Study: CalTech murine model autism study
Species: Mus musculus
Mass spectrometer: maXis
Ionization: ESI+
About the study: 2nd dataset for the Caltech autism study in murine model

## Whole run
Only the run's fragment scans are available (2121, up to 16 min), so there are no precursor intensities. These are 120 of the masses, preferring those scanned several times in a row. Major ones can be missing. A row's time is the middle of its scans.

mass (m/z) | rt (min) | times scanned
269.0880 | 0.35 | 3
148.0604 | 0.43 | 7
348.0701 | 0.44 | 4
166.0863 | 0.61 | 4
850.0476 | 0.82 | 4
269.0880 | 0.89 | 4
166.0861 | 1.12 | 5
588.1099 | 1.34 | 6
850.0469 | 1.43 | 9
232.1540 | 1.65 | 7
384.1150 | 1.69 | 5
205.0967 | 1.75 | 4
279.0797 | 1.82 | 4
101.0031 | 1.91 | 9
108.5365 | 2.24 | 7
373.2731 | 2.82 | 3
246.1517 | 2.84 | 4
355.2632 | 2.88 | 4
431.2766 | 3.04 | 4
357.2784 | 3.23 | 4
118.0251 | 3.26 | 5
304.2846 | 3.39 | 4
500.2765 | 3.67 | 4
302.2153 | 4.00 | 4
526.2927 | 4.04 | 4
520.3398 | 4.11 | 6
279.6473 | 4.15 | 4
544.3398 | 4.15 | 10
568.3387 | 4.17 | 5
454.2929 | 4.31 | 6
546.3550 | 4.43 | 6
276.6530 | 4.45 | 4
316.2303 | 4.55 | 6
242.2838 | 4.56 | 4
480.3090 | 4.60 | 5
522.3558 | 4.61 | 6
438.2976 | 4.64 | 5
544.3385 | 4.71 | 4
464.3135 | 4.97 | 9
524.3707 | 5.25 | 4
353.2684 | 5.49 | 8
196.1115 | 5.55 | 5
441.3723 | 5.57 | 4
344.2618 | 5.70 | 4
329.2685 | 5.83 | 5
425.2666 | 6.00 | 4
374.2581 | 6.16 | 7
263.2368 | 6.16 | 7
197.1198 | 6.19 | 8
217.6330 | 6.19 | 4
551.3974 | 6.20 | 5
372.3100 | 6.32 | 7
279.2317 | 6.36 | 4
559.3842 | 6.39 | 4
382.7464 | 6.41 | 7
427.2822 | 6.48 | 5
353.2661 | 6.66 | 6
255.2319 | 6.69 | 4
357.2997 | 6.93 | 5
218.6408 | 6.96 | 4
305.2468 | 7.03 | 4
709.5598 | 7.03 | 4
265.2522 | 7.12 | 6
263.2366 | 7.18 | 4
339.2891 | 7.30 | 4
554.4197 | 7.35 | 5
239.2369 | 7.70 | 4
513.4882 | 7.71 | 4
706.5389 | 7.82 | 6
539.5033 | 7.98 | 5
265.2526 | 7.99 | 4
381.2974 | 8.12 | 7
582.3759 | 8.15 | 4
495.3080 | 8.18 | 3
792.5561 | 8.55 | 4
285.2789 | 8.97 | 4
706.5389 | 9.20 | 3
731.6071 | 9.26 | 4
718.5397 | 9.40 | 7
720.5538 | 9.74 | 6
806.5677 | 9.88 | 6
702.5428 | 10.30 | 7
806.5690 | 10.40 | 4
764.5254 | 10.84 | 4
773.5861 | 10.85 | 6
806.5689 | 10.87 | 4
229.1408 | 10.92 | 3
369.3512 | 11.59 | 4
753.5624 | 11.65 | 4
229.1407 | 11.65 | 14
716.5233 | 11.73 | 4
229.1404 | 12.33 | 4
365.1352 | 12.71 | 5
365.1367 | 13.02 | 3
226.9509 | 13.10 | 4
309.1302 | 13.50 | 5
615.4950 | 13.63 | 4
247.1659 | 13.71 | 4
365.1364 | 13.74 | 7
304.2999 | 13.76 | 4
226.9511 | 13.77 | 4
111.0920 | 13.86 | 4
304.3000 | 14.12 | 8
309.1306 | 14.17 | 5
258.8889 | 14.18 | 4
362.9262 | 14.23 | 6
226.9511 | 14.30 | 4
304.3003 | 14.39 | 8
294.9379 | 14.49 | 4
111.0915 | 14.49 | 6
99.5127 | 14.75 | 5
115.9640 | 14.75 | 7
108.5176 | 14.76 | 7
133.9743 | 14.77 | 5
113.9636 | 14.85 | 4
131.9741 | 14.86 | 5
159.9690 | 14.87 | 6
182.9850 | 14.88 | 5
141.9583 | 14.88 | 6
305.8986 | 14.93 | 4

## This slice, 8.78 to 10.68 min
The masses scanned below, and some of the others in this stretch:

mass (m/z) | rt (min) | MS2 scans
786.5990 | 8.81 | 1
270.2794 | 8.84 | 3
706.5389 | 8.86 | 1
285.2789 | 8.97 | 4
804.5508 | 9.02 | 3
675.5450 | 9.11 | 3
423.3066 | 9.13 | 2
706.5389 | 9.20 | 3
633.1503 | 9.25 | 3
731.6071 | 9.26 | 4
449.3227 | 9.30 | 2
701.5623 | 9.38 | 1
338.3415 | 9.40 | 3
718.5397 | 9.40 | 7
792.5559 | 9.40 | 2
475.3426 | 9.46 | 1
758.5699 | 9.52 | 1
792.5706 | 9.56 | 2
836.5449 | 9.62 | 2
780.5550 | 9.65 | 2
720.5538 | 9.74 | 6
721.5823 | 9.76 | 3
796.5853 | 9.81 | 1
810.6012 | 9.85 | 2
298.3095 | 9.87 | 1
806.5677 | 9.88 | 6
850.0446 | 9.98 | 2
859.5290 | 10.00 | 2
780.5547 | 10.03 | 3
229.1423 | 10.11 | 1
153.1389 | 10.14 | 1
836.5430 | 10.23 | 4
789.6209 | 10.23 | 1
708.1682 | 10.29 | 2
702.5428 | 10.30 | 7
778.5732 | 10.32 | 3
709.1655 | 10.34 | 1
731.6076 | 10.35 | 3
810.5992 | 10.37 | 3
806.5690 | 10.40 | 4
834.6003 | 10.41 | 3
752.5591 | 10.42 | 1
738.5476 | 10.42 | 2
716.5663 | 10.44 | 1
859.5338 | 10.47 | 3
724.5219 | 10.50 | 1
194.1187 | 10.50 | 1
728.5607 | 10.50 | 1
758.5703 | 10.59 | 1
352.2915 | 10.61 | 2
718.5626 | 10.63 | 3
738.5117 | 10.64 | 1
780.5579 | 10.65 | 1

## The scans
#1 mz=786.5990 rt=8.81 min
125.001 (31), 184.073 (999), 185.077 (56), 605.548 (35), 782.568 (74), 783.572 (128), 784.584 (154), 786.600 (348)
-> Fragments are those of a phosphatidylcholine. Mass fits PC 36:2, C44H84NO8P, as [M+H]+. Sum composition; the individual chains are not resolved.
Annotated peaks: 184.073 C5H15NO4P+ | 786.600 C44H85NO8P+ (precursor)

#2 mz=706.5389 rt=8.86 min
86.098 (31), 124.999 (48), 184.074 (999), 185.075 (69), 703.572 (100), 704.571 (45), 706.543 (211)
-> phosphatidylcholine; PC 30:0; C38H76NO8P; [M+H]+. Only the total of carbons and double bonds is known.
Annotated peaks: 124.999 C2H6O4P+ | 184.074 C5H15NO4P+ | 706.543 C38H77NO8P+ (precursor)

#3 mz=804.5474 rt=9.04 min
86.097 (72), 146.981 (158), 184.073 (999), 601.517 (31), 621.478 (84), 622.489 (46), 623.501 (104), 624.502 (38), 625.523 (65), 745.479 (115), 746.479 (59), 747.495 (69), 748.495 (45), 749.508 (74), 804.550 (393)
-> Lipid PC 38:7 (C46H78NO8P, [M+H]+); chains and positions are not fixed.
Annotated peaks: 86.097 C5H12N+ | 184.073 C5H15NO4P+ | 745.479 C43H70O8P+ | 746.479 C42H69NO8P+ | 747.495 C43H72O8P+ | 748.495 C42H71NO8P+ | 749.508 C43H74O8P+ | 804.550 C46H79NO8P+ (precursor)

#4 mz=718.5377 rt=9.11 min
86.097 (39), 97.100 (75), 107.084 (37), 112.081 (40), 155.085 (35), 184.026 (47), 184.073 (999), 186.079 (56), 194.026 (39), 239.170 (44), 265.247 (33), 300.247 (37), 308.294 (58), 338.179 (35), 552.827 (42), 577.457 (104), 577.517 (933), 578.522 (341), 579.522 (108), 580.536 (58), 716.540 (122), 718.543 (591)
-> Composition C39H77NO8P+; not identified further.
Annotated peaks: 184.073 C5H15NO4P+ | 308.294 C20H38NO+ | 577.457 C32H66O6P+ | 577.517 C37H69O4+ | 718.543 C39H77NO8P+ (precursor)

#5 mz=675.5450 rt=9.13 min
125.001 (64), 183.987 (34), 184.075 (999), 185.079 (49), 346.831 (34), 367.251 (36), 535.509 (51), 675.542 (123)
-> SM 32:1;O2, C37H75N2O6P, [M+H]+; sphingomyelin by its class-specific fragments.
Annotated peaks: 125.001 C2H6O4P+ | 675.542 C37H76N2O6P+ (precursor)

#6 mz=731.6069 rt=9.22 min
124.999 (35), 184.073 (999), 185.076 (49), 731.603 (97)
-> Level 3: SM 36:1;O2 | C41H83N2O6P | [M+H]+.
Annotated peaks: 184.073 C5H15NO4P+ | 731.603 C41H84N2O6P+ (precursor)

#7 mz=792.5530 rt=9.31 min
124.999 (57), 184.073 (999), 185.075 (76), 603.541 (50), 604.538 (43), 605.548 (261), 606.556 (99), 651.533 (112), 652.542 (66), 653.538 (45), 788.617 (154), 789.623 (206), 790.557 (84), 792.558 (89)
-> Composition C45H79NO8P+; not identified further.
Annotated peaks: 124.999 C2H6O4P+ | 184.073 C5H15NO4P+ | 605.548 C39H73O4+ | 652.542 C39H75NO4P+ | 792.558 C45H79NO8P+ (precursor)

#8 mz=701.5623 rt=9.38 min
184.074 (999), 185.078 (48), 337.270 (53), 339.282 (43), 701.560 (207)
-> Level 3: SM 34:2;O2 | C39H77N2O6P | [M+H]+.
Annotated peaks: 184.074 C5H15NO4P+ | 701.560 C39H78N2O6P+ (precursor)

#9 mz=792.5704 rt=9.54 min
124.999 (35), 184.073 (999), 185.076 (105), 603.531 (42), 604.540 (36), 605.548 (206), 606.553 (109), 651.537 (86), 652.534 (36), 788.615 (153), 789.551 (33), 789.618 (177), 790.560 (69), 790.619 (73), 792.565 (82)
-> Tentative composition C42H83NO10P+. This scan alone may not settle the call.
Annotated peaks: 184.073 C5H15NO4P+ | 605.548 C39H73O4+

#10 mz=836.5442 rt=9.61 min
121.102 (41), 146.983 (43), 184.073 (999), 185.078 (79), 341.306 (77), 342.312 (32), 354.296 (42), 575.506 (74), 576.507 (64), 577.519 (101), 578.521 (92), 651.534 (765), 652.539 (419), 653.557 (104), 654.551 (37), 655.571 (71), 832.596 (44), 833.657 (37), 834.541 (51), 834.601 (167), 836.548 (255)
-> Likely formula C46H78NO10P ([M+H]+, ion C46H79NO10P+). Class: Glycerophospholipids.
Annotated peaks: 121.102 C9H13+ | 146.983 C4H4O4P+ | 184.073 C5H15NO4P+ | 341.306 C21H41O3+ | 575.506 C37H67O4+ | 576.507 C33H71NO4P+ | 577.519 C37H69O4+ | 655.571 C43H75O4+ | 836.548 C46H79NO10P+ (precursor)

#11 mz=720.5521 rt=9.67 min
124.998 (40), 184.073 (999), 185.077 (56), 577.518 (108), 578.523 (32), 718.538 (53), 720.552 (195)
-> Lipid: PC 31:0 (C39H78NO8P, [M+H]+). Only the total of carbons and double bonds is known.
Annotated peaks: 184.073 C5H15NO4P+ | 577.518 C37H69O4+ | 720.552 C39H79NO8P+ (precursor)

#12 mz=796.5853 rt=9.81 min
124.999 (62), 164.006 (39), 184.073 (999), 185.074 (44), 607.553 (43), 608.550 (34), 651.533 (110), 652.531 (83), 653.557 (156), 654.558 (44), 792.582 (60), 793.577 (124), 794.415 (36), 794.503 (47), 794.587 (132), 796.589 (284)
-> Composition C45H83NO8P+; not identified further. Class: Glycerophospholipids.
Annotated peaks: 124.999 C2H6O4P+ | 184.073 C5H15NO4P+ | 796.589 C45H83NO8P+ (precursor)

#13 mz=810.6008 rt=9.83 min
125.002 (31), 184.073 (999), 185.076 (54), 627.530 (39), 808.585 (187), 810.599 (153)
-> Likely formula C46H84NO8P ([M+H]+, ion C46H85NO8P+).
Annotated peaks: 184.073 C5H15NO4P+ | 810.599 C46H85NO8P+ (precursor)

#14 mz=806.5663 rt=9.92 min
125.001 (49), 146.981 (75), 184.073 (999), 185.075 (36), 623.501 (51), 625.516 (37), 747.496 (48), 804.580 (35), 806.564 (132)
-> Likely formula C46H80NO8P ([M+H]+, ion C46H81NO8P+).
Annotated peaks: 184.073 C5H15NO4P+ | 747.496 C43H72O8P+ | 806.564 C46H81NO8P+ (precursor)

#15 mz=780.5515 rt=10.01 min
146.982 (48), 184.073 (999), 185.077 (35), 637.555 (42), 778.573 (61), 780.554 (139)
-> Likely formula C44H78NO8P ([M+H]+, ion C44H79NO8P+). Class: Glycerophospholipids.
Annotated peaks: 184.073 C5H15NO4P+ | 637.555 C43H73O3+ | 780.554 C44H79NO8P+ (precursor)

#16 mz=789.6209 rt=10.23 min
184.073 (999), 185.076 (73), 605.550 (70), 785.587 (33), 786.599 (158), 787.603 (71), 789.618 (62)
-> Tentatively the lipid PC 36:1 (C44H86NO8P, [M+H]+). What was isolated is the M+1 isotope of that ion.

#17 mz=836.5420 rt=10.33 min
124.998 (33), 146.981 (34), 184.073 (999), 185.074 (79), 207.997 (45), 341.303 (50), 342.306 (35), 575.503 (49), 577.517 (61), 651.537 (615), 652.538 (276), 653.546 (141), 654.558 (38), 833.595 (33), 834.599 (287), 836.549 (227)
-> Likely formula C46H78NO10P ([M+H]+, ion C46H79NO10P+).
Annotated peaks: 184.073 C5H15NO4P+ | 341.303 C21H41O3+ | 575.503 C37H67O4+ | 577.517 C37H69O4+ | 836.549 C46H79NO10P+ (precursor)

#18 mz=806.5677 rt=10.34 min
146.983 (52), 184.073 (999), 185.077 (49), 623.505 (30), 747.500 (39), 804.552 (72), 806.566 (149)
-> Likely formula C46H80NO8P ([M+H]+, ion C46H81NO8P+).
Annotated peaks: 184.073 C5H15NO4P+ | 806.566 C46H81NO8P+ (precursor)

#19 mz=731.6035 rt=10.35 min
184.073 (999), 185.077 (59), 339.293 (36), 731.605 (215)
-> sphingomyelin; SM 36:1;O2; C41H83N2O6P; [M+H]+. Only the total of carbons and double bonds is known.
Annotated peaks: 184.073 C5H15NO4P+ | 731.605 C41H84N2O6P+ (precursor)

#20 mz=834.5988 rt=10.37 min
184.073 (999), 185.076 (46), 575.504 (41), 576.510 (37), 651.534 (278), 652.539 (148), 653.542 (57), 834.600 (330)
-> Fragments are those of a phosphatidylcholine. Mass fits PC 40:6, C48H84NO8P, as [M+H]+. Only the total of carbons and double bonds is known.
Annotated peaks: 184.073 C5H15NO4P+ | 575.504 C37H67O4+ | 834.600 C48H85NO8P+ (precursor)

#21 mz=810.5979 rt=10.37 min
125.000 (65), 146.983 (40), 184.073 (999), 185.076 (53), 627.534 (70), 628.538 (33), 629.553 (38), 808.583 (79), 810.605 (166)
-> Likely formula C46H84NO8P ([M+H]+, ion C46H85NO8P+). Class: Glycerophospholipids.
Annotated peaks: 125.000 C2H6O4P+ | 184.073 C5H15NO4P+ | 627.534 C41H71O4+ | 810.605 C46H85NO8P+ (precursor)

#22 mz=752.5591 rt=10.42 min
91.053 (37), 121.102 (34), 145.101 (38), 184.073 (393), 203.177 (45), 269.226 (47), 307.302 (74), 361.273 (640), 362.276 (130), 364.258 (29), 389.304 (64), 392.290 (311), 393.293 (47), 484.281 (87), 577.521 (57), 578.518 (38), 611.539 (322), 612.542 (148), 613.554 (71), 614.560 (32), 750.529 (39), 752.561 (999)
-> Composition C43H79NO7P+; not identified further. Class: Glycerophospholipids.
Annotated peaks: 91.053 C7H7+ | 121.102 C9H13+ | 145.101 C11H13+ | 184.073 C5H15NO4P+ | 269.226 C20H29+ | 307.302 C21H39O+ | 361.273 C23H37O3+ | 364.258 C18H39NO4P+ | 389.304 C25H41O3+ | 392.290 C20H43NO4P+ | 484.281 C25H43NO6P+ | 577.521 C37H69O4+ | 611.539 C41H71O3+ | 613.554 C41H73O3+ | 752.561 C43H79NO7P+ (precursor)

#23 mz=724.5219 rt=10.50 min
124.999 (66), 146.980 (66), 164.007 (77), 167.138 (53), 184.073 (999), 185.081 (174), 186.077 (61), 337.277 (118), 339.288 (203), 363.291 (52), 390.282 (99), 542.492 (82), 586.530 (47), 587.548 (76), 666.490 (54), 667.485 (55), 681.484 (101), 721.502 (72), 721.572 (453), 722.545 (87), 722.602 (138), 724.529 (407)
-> Tentative composition C41H75NO7P+.
Annotated peaks: 124.999 C2H6O4P+ | 184.073 C5H15NO4P+ | 185.081 C9H13O4+ | 339.288 C21H39O3+ | 363.291 C23H39O3+ | 542.492 C36H64NO2+ | 666.490 C38H69NO6P+ | 681.484 C39H70O7P+ | 724.529 C41H75NO7P+ (precursor)

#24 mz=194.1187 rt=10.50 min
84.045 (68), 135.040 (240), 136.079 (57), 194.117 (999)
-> Tentative composition C11H16NO2+. This scan alone may not settle the call.

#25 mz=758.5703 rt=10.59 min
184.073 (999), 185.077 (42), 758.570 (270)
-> phosphatidylcholine; PC 34:2; C42H80NO8P; [M+H]+. Only the total of carbons and double bonds is known.
Annotated peaks: 184.073 C5H15NO4P+ | 758.570 C42H81NO8P+ (precursor)

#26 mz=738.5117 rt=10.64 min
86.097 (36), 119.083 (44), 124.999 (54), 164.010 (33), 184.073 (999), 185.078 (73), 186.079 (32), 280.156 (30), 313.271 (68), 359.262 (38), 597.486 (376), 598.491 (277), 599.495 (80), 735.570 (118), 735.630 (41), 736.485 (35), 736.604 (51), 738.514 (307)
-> Composition C41H73NO8P+; not identified further.
Annotated peaks: 124.999 C2H6O4P+ | 184.073 C5H15NO4P+ | 738.514 C41H73NO8P+ (precursor)

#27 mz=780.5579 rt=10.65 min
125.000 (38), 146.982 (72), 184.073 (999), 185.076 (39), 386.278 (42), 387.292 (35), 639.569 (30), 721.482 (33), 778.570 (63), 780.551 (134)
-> Appears at about the same time as scan 25, and together they fit one molecule, C42H80NO8P, as [M+H]+ there and [M+Na]+ here. From this scan alone: Likely formula C44H78NO8P ([M+H]+, ion C44H79NO8P+).
Annotated peaks: 184.073 C5H15NO4P+ | 780.551 C44H79NO8P+ (precursor)

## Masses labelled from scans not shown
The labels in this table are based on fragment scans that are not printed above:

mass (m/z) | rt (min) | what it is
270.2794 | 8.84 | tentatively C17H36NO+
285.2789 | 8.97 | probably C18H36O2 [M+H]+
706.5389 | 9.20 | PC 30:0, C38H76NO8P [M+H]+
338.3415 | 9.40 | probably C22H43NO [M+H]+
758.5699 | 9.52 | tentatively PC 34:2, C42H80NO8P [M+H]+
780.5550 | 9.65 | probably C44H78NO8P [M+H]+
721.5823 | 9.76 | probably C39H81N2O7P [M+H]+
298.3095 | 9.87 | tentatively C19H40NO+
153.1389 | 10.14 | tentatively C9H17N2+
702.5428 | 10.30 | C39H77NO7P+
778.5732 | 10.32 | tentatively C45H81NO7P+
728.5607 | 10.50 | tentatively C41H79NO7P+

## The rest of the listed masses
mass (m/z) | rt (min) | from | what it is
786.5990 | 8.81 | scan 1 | PC 36:2, C44H84NO8P [M+H]+
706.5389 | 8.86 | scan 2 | PC 30:0, C38H76NO8P [M+H]+
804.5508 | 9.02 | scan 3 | PC 38:7, C46H78NO8P [M+H]+
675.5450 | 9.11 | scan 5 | SM 32:1;O2, C37H75N2O6P [M+H]+
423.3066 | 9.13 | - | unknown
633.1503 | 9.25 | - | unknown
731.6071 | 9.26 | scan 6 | SM 36:1;O2, C41H83N2O6P [M+H]+
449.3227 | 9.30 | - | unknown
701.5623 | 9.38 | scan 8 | SM 34:2;O2, C39H77N2O6P [M+H]+
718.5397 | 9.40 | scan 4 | C39H77NO8P+
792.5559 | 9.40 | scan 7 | C45H79NO8P+
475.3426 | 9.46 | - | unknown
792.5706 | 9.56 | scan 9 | tentatively C42H83NO10P+
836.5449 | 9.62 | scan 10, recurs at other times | probably C46H78NO10P [M+H]+ (perhaps background, or a peak's tail)
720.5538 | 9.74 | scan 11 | PC 31:0, C39H78NO8P [M+H]+
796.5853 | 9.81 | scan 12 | C45H83NO8P+
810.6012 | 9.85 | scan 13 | probably C46H84NO8P [M+H]+
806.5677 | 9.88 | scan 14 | probably C46H80NO8P [M+H]+
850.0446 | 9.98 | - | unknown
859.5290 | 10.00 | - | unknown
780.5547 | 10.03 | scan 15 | probably C44H78NO8P [M+H]+
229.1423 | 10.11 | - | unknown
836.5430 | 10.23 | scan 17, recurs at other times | probably C46H78NO10P [M+H]+ (perhaps background, or a peak's tail)
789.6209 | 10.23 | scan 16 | perhaps an isotope peak of C44H87NO8P+
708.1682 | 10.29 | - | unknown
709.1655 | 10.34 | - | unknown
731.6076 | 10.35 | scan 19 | SM 36:1;O2, C41H83N2O6P [M+H]+
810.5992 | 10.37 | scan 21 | probably C46H84NO8P [M+H]+
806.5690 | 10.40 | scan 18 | probably C46H80NO8P [M+H]+
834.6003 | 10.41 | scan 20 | PC 40:6, C48H84NO8P [M+H]+
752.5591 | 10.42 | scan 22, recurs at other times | C43H79NO7P+ (perhaps background, or a peak's tail)
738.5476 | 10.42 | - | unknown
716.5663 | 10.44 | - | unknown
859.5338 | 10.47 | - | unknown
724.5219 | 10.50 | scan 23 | tentatively C41H75NO7P+
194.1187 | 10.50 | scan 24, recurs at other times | tentatively C11H16NO2+ (perhaps background, or a peak's tail)
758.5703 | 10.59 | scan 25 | PC 34:2, C42H80NO8P [M+H]+
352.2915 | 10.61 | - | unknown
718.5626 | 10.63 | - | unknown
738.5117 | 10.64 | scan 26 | C41H73NO8P+
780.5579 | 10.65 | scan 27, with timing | probably C44H78NO8P [M+H]+, though it may just be [M+Na]+ of the molecule that gives 758.5703 (PC 34:2)